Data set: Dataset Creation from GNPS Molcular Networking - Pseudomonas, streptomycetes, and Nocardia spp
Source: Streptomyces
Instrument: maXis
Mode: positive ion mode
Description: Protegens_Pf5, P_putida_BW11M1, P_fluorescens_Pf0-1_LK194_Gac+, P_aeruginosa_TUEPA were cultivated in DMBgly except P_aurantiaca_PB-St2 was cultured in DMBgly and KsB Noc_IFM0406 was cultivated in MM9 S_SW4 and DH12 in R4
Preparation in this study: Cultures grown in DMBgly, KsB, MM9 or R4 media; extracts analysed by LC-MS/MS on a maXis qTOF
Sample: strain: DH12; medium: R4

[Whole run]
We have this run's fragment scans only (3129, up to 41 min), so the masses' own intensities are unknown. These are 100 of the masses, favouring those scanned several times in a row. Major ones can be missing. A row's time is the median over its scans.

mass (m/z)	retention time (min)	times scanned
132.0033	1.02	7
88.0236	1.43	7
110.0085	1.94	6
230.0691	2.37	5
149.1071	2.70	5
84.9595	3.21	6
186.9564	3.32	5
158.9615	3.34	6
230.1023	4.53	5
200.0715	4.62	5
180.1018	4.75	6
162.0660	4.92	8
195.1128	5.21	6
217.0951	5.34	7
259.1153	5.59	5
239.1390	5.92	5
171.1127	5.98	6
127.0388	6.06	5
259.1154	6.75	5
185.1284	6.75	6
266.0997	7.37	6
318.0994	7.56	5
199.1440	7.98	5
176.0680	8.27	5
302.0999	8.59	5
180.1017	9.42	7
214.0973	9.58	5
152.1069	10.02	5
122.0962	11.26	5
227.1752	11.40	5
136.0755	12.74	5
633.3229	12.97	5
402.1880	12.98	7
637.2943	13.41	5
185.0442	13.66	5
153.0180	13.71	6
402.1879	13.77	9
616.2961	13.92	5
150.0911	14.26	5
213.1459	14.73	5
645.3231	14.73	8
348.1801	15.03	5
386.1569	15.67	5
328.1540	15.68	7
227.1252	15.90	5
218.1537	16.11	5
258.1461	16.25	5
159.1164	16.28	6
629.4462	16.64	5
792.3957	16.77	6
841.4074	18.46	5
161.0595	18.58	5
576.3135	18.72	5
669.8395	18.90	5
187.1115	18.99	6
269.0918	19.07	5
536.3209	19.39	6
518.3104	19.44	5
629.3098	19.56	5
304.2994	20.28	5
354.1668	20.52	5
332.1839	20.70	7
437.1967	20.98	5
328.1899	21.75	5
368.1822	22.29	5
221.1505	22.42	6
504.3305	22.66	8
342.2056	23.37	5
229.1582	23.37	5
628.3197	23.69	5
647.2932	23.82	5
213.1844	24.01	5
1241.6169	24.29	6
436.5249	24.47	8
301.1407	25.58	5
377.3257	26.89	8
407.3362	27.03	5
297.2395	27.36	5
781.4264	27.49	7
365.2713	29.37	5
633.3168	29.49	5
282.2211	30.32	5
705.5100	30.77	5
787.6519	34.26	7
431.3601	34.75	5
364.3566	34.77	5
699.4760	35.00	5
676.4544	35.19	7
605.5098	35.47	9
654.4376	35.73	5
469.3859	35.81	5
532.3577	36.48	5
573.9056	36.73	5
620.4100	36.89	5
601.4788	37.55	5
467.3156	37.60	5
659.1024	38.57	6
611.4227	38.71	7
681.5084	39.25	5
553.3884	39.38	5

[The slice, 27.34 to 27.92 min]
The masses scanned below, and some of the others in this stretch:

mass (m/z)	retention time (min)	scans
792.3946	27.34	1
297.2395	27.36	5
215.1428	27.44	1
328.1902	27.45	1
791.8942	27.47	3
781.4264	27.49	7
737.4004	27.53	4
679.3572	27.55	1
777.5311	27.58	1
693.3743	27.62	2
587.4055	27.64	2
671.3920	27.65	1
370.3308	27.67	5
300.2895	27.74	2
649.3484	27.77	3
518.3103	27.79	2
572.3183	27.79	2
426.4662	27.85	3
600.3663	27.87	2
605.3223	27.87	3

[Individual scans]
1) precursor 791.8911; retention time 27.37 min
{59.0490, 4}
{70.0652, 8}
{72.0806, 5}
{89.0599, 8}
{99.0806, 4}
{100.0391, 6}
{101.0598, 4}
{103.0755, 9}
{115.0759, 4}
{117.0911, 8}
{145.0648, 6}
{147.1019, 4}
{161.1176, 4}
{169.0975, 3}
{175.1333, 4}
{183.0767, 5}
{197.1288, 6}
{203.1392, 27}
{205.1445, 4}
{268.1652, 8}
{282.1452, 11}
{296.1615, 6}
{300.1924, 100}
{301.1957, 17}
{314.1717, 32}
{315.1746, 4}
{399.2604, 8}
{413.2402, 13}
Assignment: Small ions: 117.0911 C6H13O2+, 103.0755 C5H11O2+, 100.0391 C4H6NO2+, 89.0599 C4H9O2+, 70.0652 C4H8N+.

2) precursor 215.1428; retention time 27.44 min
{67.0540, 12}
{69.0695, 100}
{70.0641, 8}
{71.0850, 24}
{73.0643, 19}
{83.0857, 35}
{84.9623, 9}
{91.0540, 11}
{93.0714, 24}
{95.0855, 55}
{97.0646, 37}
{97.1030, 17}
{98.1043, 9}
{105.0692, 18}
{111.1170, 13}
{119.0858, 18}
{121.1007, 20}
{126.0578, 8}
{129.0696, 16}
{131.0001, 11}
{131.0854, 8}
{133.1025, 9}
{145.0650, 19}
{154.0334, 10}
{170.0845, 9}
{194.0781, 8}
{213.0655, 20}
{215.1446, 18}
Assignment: Ion formula probably C15H19O+. (p = 0.89).
Peak formulas, by exact mass: 67.0540 C5H7+; 69.0695 C5H9+; 71.0850 C5H11+; 73.0643 C4H9O+; 83.0857 C6H11+; 91.0540 C7H7+; 95.0855 C7H11+; 97.0646 C6H9O+; 105.0692 C8H9+; 111.1170 C8H15+; 119.0858 C9H11+ loss of C6H8O; 121.1007 C9H13+ loss of C6H6O; 129.0696 C10H9+ loss of C5H10O; 131.0854 C10H11+ loss of C5H8O; 145.0650 C10H9O+ loss of C5H10; 215.1446 C15H19O+ (precursor)

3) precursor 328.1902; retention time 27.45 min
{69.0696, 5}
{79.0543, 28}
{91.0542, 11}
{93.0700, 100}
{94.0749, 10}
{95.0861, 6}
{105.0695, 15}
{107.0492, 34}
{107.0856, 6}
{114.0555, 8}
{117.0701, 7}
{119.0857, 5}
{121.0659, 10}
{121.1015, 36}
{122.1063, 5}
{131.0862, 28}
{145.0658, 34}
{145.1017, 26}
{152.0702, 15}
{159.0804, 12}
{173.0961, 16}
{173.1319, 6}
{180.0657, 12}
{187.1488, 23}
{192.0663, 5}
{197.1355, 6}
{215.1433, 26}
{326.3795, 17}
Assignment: Ion formula probably C20H26NO3+. (p = 0.87).
Peak formulas, by exact mass: 69.0696 C5H9+; 79.0543 C6H7+; 91.0542 C7H7+; 93.0700 C7H9+; 95.0861 C7H11+; 105.0695 C8H9+; 107.0492 C7H7O+; 107.0856 C8H11+; 114.0555 C5H8NO2+; 117.0701 C9H9+; 119.0857 C9H11+; 121.0659 C8H9O+; 121.1015 C9H13+; 131.0862 C10H11+; 145.0658 C10H9O+; 145.1017 C11H13+; 152.0702 C8H10NO2+; 159.0804 C11H11O+; 173.0961 C12H13O+; 173.1319 C13H17+; 180.0657 C9H10NO3+; 187.1488 C14H19+; 192.0663 C10H10NO3+; 215.1433 C15H19O+

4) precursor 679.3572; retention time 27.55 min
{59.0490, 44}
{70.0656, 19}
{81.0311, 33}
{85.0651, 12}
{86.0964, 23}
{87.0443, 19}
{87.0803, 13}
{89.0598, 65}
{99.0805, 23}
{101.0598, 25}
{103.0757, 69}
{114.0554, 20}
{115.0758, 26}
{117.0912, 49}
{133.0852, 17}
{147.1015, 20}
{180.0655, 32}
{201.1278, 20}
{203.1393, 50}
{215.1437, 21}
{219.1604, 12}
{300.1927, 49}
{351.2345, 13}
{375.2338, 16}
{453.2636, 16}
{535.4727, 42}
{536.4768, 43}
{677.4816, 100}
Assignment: Small ions: 117.0912 C6H13O2+, 115.0758 C6H11O2+, 114.0554 C5H8NO2+, 103.0757 C5H11O2+, 101.0598 C5H9O2+, 99.0805 C6H11O+, 89.0598 C4H9O2+, 87.0803 C5H11O+, 87.0443 C4H7O2+, 86.0964 C5H12N+, 85.0651 C5H9O+, 70.0656 C4H8N+, 59.0490 C3H7O+.

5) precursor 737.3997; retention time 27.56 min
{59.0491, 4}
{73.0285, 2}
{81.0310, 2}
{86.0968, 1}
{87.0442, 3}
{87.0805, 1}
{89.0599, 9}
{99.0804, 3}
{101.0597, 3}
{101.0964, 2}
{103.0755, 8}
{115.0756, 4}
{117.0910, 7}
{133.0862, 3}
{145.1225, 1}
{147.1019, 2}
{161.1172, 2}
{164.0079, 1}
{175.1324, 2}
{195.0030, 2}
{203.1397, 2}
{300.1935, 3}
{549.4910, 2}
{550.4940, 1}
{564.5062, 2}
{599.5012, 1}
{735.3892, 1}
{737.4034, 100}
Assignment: Small ions: 147.1019 C7H15O3+, 145.1225 C8H17O2+, 133.0862 C6H13O3+, 117.0910 C6H13O2+, 115.0756 C6H11O2+, 103.0755 C5H11O2+, 101.0964 C6H13O+, 101.0597 C5H9O2+, 99.0804 C6H11O+, 89.0599 C4H9O2+, 87.0805 C5H11O+, 87.0442 C4H7O2+, 86.0968 C5H12N+, 73.0285 C3H5O2+, 59.0491 C3H7O+.

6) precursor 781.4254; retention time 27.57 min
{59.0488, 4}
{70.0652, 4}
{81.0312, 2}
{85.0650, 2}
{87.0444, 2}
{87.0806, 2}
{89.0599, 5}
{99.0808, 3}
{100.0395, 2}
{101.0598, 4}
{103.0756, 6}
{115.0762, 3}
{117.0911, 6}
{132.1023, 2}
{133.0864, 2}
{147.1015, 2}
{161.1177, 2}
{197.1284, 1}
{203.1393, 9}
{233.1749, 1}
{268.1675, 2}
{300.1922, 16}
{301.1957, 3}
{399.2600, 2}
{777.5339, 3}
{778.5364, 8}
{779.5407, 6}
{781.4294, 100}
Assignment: Small ions: 161.1177 C8H17O3+, 133.0864 C6H13O3+, 132.1023 C6H14NO2+, 117.0911 C6H13O2+, 115.0762 C6H11O2+, 103.0756 C5H11O2+, 101.0598 C5H9O2+, 100.0395 C4H6NO2+, 99.0808 C6H11O+, 89.0599 C4H9O2+, 87.0806 C5H11O+, 87.0444 C4H7O2+, 85.0650 C5H9O+, 70.0652 C4H8N+, 59.0488 C3H7O+.

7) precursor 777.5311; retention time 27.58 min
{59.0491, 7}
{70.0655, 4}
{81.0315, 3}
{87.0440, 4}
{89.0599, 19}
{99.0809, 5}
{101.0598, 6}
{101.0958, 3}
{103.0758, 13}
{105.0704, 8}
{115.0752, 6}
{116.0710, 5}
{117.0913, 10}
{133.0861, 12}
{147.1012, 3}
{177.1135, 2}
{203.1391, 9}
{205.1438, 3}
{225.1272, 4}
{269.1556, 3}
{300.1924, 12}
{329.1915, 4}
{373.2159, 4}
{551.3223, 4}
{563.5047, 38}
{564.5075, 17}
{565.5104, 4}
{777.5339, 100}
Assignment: Small ions: 133.0861 C6H13O3+, 117.0913 C6H13O2+, 116.0710 C5H10NO2+, 105.0704 C8H9+, 103.0758 C5H11O2+, 101.0598 C5H9O2+, 99.0809 C6H11O+, 89.0599 C4H9O2+, 87.0440 C4H7O2+, 70.0655 C4H8N+, 59.0491 C3H7O+.

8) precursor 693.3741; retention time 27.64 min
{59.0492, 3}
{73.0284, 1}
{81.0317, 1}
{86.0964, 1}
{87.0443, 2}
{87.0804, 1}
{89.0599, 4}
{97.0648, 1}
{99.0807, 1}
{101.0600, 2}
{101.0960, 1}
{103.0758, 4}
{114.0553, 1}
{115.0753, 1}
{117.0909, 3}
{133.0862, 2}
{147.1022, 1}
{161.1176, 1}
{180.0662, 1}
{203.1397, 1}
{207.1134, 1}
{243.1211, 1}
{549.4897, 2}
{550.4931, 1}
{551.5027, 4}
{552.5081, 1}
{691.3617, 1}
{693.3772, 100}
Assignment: Small ions: 161.1176 C8H17O3+, 147.1022 C7H15O3+, 133.0862 C6H13O3+, 115.0753 C6H11O2+, 114.0553 C5H8NO2+, 103.0758 C5H11O2+, 101.0960 C6H13O+, 101.0600 C5H9O2+, 99.0807 C6H11O+, 97.0648 C6H9O+, 89.0599 C4H9O2+, 87.0804 C5H11O+, 87.0443 C4H7O2+, 86.0964 C5H12N+, 73.0284 C3H5O2+, 59.0492 C3H7O+.

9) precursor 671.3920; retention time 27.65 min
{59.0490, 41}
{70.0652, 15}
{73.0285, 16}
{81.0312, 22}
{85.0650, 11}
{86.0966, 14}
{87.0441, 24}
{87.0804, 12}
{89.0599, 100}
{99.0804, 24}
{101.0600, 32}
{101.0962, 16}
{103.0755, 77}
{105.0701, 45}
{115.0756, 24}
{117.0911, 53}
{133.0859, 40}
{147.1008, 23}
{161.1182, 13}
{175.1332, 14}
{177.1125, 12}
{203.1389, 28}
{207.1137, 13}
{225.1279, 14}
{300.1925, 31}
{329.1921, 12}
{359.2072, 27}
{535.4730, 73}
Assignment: Small ions: 161.1182 C8H17O3+, 133.0859 C6H13O3+, 117.0911 C6H13O2+, 115.0756 C6H11O2+, 105.0701 C8H9+, 103.0755 C5H11O2+, 101.0962 C6H13O+, 101.0600 C5H9O2+, 99.0804 C6H11O+, 89.0599 C4H9O2+, 87.0804 C5H11O+, 87.0441 C4H7O2+, 86.0966 C5H12N+, 85.0650 C5H9O+, 73.0285 C3H5O2+, 70.0652 C4H8N+, 59.0490 C3H7O+.

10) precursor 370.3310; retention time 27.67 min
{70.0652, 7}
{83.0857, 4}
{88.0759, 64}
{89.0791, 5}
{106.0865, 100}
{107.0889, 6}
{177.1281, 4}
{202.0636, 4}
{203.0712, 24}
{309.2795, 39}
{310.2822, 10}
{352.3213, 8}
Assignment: Tentative: FA 18:1 amide of diethanolamine (C22H43NO3, [M+H]+). Class: N-acyl amide.
Peak formulas, by exact mass: 70.0652 C4H8N+; 88.0759 C4H10NO+; 106.0865 C4H12NO2+; 309.2795 C20H37O2+ loss of C2H7NO; 352.3213 C22H42NO2+ loss of H2O

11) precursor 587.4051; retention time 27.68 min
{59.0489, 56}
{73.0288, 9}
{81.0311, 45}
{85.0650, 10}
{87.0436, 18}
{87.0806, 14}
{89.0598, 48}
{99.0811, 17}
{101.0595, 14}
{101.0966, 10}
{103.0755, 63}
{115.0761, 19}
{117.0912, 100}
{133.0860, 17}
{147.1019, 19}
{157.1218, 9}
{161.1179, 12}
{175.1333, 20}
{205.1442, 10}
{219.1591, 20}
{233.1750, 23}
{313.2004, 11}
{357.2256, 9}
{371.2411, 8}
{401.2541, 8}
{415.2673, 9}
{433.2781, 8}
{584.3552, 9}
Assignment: Small ions: 161.1179 C8H17O3+, 147.1019 C7H15O3+, 133.0860 C6H13O3+, 117.0912 C6H13O2+, 115.0761 C6H11O2+, 103.0755 C5H11O2+, 101.0966 C6H13O+, 99.0811 C6H11O+, 89.0598 C4H9O2+, 87.0806 C5H11O+, 87.0436 C4H7O2+, 85.0650 C5H9O+, 73.0288 C3H5O2+, 59.0489 C3H7O+.

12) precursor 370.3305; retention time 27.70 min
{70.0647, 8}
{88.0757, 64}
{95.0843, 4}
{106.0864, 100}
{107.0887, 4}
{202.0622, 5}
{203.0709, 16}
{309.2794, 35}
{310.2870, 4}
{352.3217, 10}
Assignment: Tentative: FA 18:1 amide of diethanolamine (C22H43NO3, [M+H]+).
Peak formulas, by exact mass: 70.0647 C4H8N+; 88.0757 C4H10NO+; 106.0864 C4H12NO2+; 309.2794 C20H37O2+ loss of C2H7NO; 352.3217 C22H42NO2+ loss of H2O

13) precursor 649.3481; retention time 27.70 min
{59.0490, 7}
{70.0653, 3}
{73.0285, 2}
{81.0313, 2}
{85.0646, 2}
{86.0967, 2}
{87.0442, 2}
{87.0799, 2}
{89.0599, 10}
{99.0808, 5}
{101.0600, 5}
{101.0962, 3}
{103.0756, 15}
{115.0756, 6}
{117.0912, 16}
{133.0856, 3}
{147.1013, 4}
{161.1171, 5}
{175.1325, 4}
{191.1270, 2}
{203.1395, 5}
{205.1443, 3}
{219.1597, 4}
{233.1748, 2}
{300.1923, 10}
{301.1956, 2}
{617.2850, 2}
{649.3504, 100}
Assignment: Small ions: 117.0912 C6H13O2+, 115.0756 C6H11O2+, 103.0756 C5H11O2+, 101.0962 C6H13O+, 101.0600 C5H9O2+, 99.0808 C6H11O+, 89.0599 C4H9O2+, 87.0442 C4H7O2+, 86.0967 C5H12N+, 73.0285 C3H5O2+, 70.0653 C4H8N+, 59.0490 C3H7O+.

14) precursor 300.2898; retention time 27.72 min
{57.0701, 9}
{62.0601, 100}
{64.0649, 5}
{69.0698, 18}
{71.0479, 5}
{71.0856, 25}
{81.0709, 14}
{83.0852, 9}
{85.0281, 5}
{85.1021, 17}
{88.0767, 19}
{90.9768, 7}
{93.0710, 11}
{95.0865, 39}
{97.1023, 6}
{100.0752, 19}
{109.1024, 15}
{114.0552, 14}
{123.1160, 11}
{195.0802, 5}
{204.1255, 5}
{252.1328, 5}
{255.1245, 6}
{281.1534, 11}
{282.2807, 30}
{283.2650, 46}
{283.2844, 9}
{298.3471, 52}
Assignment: Fragments are those of a N-acylethanolamine. Mass fits NAE 16:0, C18H37NO2, as [M+H]+.
Peak formulas, by exact mass: 57.0701 C4H9+; 62.0601 C2H8NO+; 69.0698 C5H9+; 71.0856 C5H11+; 81.0709 C6H9+; 83.0852 C6H11+; 85.0281 C4H5O2+; 85.1021 C6H13+; 88.0767 C4H10NO+; 93.0710 C7H9+; 95.0865 C7H11+; 97.1023 C7H13+; 100.0752 C5H10NO+; 282.2807 C18H36NO+ loss of H2O

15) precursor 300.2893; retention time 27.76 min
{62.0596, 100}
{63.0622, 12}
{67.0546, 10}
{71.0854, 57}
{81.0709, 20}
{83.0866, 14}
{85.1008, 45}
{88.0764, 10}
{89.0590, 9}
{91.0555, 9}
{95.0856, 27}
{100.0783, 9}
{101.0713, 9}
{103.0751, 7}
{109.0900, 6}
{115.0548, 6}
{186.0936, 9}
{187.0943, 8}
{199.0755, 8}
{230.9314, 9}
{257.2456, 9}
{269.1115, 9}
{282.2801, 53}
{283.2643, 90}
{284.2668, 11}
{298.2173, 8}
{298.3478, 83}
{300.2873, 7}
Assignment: NAE 16:0, C18H37NO2, [M+H]+; N-acylethanolamine by its class-specific fragments.
Peak formulas, by exact mass: 62.0596 C2H8NO+; 67.0546 C5H7+; 71.0854 C5H11+; 81.0709 C6H9+; 83.0866 C6H11+; 85.1008 C6H13+; 88.0764 C4H10NO+; 95.0856 C7H11+; 103.0751 C5H11O2+; 282.2801 C18H36NO+ loss of H2O; 283.2643 C18H35O2+ loss of NH3; 300.2873 C18H38NO2+ (precursor)

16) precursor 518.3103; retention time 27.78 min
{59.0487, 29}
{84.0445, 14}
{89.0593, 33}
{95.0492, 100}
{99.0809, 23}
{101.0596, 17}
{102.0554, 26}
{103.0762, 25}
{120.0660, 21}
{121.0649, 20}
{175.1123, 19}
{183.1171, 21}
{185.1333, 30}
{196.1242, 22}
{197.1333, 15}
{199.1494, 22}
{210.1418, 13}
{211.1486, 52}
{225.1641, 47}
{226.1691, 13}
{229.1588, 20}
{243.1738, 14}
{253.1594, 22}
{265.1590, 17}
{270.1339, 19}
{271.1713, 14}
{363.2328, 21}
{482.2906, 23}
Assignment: Ion formula probably C29H44NO7+. (p = 0.77).
Peak formulas, by exact mass: 59.0487 C3H7O+; 84.0445 C4H6NO+; 95.0492 C6H7O+; 99.0809 C6H11O+; 101.0596 C5H9O2+; 102.0554 C4H8NO2+; 103.0762 C5H11O2+; 120.0660 C4H10NO3+; 121.0649 C8H9O+; 175.1123 C12H15O+; 183.1171 C14H15+; 185.1333 C14H17+; 196.1242 C15H16+•; 197.1333 C15H17+; 199.1494 C15H19+; 211.1486 C16H19+; 225.1641 C17H21+; 229.1588 C16H21O+; 243.1738 C17H23O+; 253.1594 C18H21O+; 265.1590 C19H21O+; 270.1339 C13H20NO5+; 482.2906 C29H40NO5+ loss of 2 H2O

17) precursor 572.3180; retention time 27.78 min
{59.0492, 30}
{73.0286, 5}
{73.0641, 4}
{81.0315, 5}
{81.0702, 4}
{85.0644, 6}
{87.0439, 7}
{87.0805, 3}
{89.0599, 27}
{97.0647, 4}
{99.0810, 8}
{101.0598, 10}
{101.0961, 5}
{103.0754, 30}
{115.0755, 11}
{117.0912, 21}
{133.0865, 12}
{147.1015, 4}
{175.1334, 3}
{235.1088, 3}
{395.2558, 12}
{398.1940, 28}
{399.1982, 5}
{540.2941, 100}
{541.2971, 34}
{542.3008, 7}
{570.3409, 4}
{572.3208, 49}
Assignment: Losses from the precursor: CH4O to 540.2941. Small ions: 133.0865 C6H13O3+, 117.0912 C6H13O2+, 115.0755 C6H11O2+, 103.0754 C5H11O2+, 101.0598 C5H9O2+, 99.0810 C6H11O+, 89.0599 C4H9O2+, 87.0439 C4H7O2+, 59.0492 C3H7O+.

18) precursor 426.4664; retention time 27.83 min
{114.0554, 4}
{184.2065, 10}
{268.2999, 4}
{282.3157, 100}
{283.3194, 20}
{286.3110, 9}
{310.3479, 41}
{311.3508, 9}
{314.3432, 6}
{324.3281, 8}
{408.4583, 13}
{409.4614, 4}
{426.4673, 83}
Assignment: The ion is C28H60NO+. (p = 0.99).
Candidates for C28H59NO [M+H]+, with the chance of each: CCCCCCCCCC[N+]([O-])(CCCCCCCC)CCCCCCCCCC (in silico) 0.21; other 0.79
Peak formulas, by exact mass: 184.2065 C12H26N+; 282.3157 C19H40N+; 286.3110 C18H40NO+; 310.3479 C21H44N+; 314.3432 C20H44NO+; 408.4583 C28H58N+ loss of H2O; 426.4673 C28H60NO+ (precursor)

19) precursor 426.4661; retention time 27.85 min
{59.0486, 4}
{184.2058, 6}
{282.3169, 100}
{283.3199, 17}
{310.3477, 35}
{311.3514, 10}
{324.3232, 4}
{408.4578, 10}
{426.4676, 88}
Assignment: The ion is C28H60NO+. (p = 0.99).
Candidates for C28H59NO [M+H]+, with the chance of each: CCCCCCCCCC[N+]([O-])(CCCCCCCC)CCCCCCCCCC (in silico) 0.21; other 0.79
Peak formulas, by exact mass: 184.2058 C12H26N+; 282.3169 C19H40N+; 310.3477 C21H44N+; 408.4578 C28H58N+ loss of H2O; 426.4676 C28H60NO+ (precursor)

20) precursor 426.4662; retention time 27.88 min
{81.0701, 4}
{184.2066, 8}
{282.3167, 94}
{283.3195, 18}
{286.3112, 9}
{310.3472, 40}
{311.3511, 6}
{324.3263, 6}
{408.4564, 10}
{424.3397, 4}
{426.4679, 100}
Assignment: The ion is C28H60NO+. (p = 0.99).
Candidates for C28H59NO [M+H]+, with the chance of each: CCCCCCCCCC[N+]([O-])(CCCCCCCC)CCCCCCCCCC (in silico) 0.21; other 0.79
Peak formulas, by exact mass: 184.2066 C12H26N+; 282.3167 C19H40N+; 286.3112 C18H40NO+; 310.3472 C21H44N+; 408.4564 C28H58N+ loss of H2O; 426.4679 C28H60NO+ (precursor)

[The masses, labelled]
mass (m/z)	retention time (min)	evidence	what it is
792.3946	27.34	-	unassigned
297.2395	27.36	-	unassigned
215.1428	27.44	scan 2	tentatively C15H19O+
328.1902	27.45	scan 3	tentatively C20H26NO3+
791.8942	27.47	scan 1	unassigned
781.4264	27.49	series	probably a PEG-type polymer or detergent, in a series with steps of C2H4O
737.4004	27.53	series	probably a PEG-type polymer or detergent, in a series with steps of C2H4O
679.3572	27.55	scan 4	unassigned
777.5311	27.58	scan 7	unassigned
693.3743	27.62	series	probably a PEG-type polymer or detergent, in a series with steps of C2H4O
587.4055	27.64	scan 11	unassigned
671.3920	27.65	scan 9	unassigned
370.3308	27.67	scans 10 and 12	tentatively FA 18:1 amide of diethanolamine or an isomer, C22H43NO3 [M+H]+, usually a lab contaminant
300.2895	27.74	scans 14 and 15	NAE 16:0, C18H37NO2 [M+H]+
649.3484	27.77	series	probably a PEG-type polymer or detergent, in a series with steps of C2H4O
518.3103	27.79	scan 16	tentatively C29H44NO7+
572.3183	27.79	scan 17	unassigned
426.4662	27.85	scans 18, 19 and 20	C28H60NO+
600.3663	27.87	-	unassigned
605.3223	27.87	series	probably a PEG-type polymer or detergent, in a series with steps of C2H4O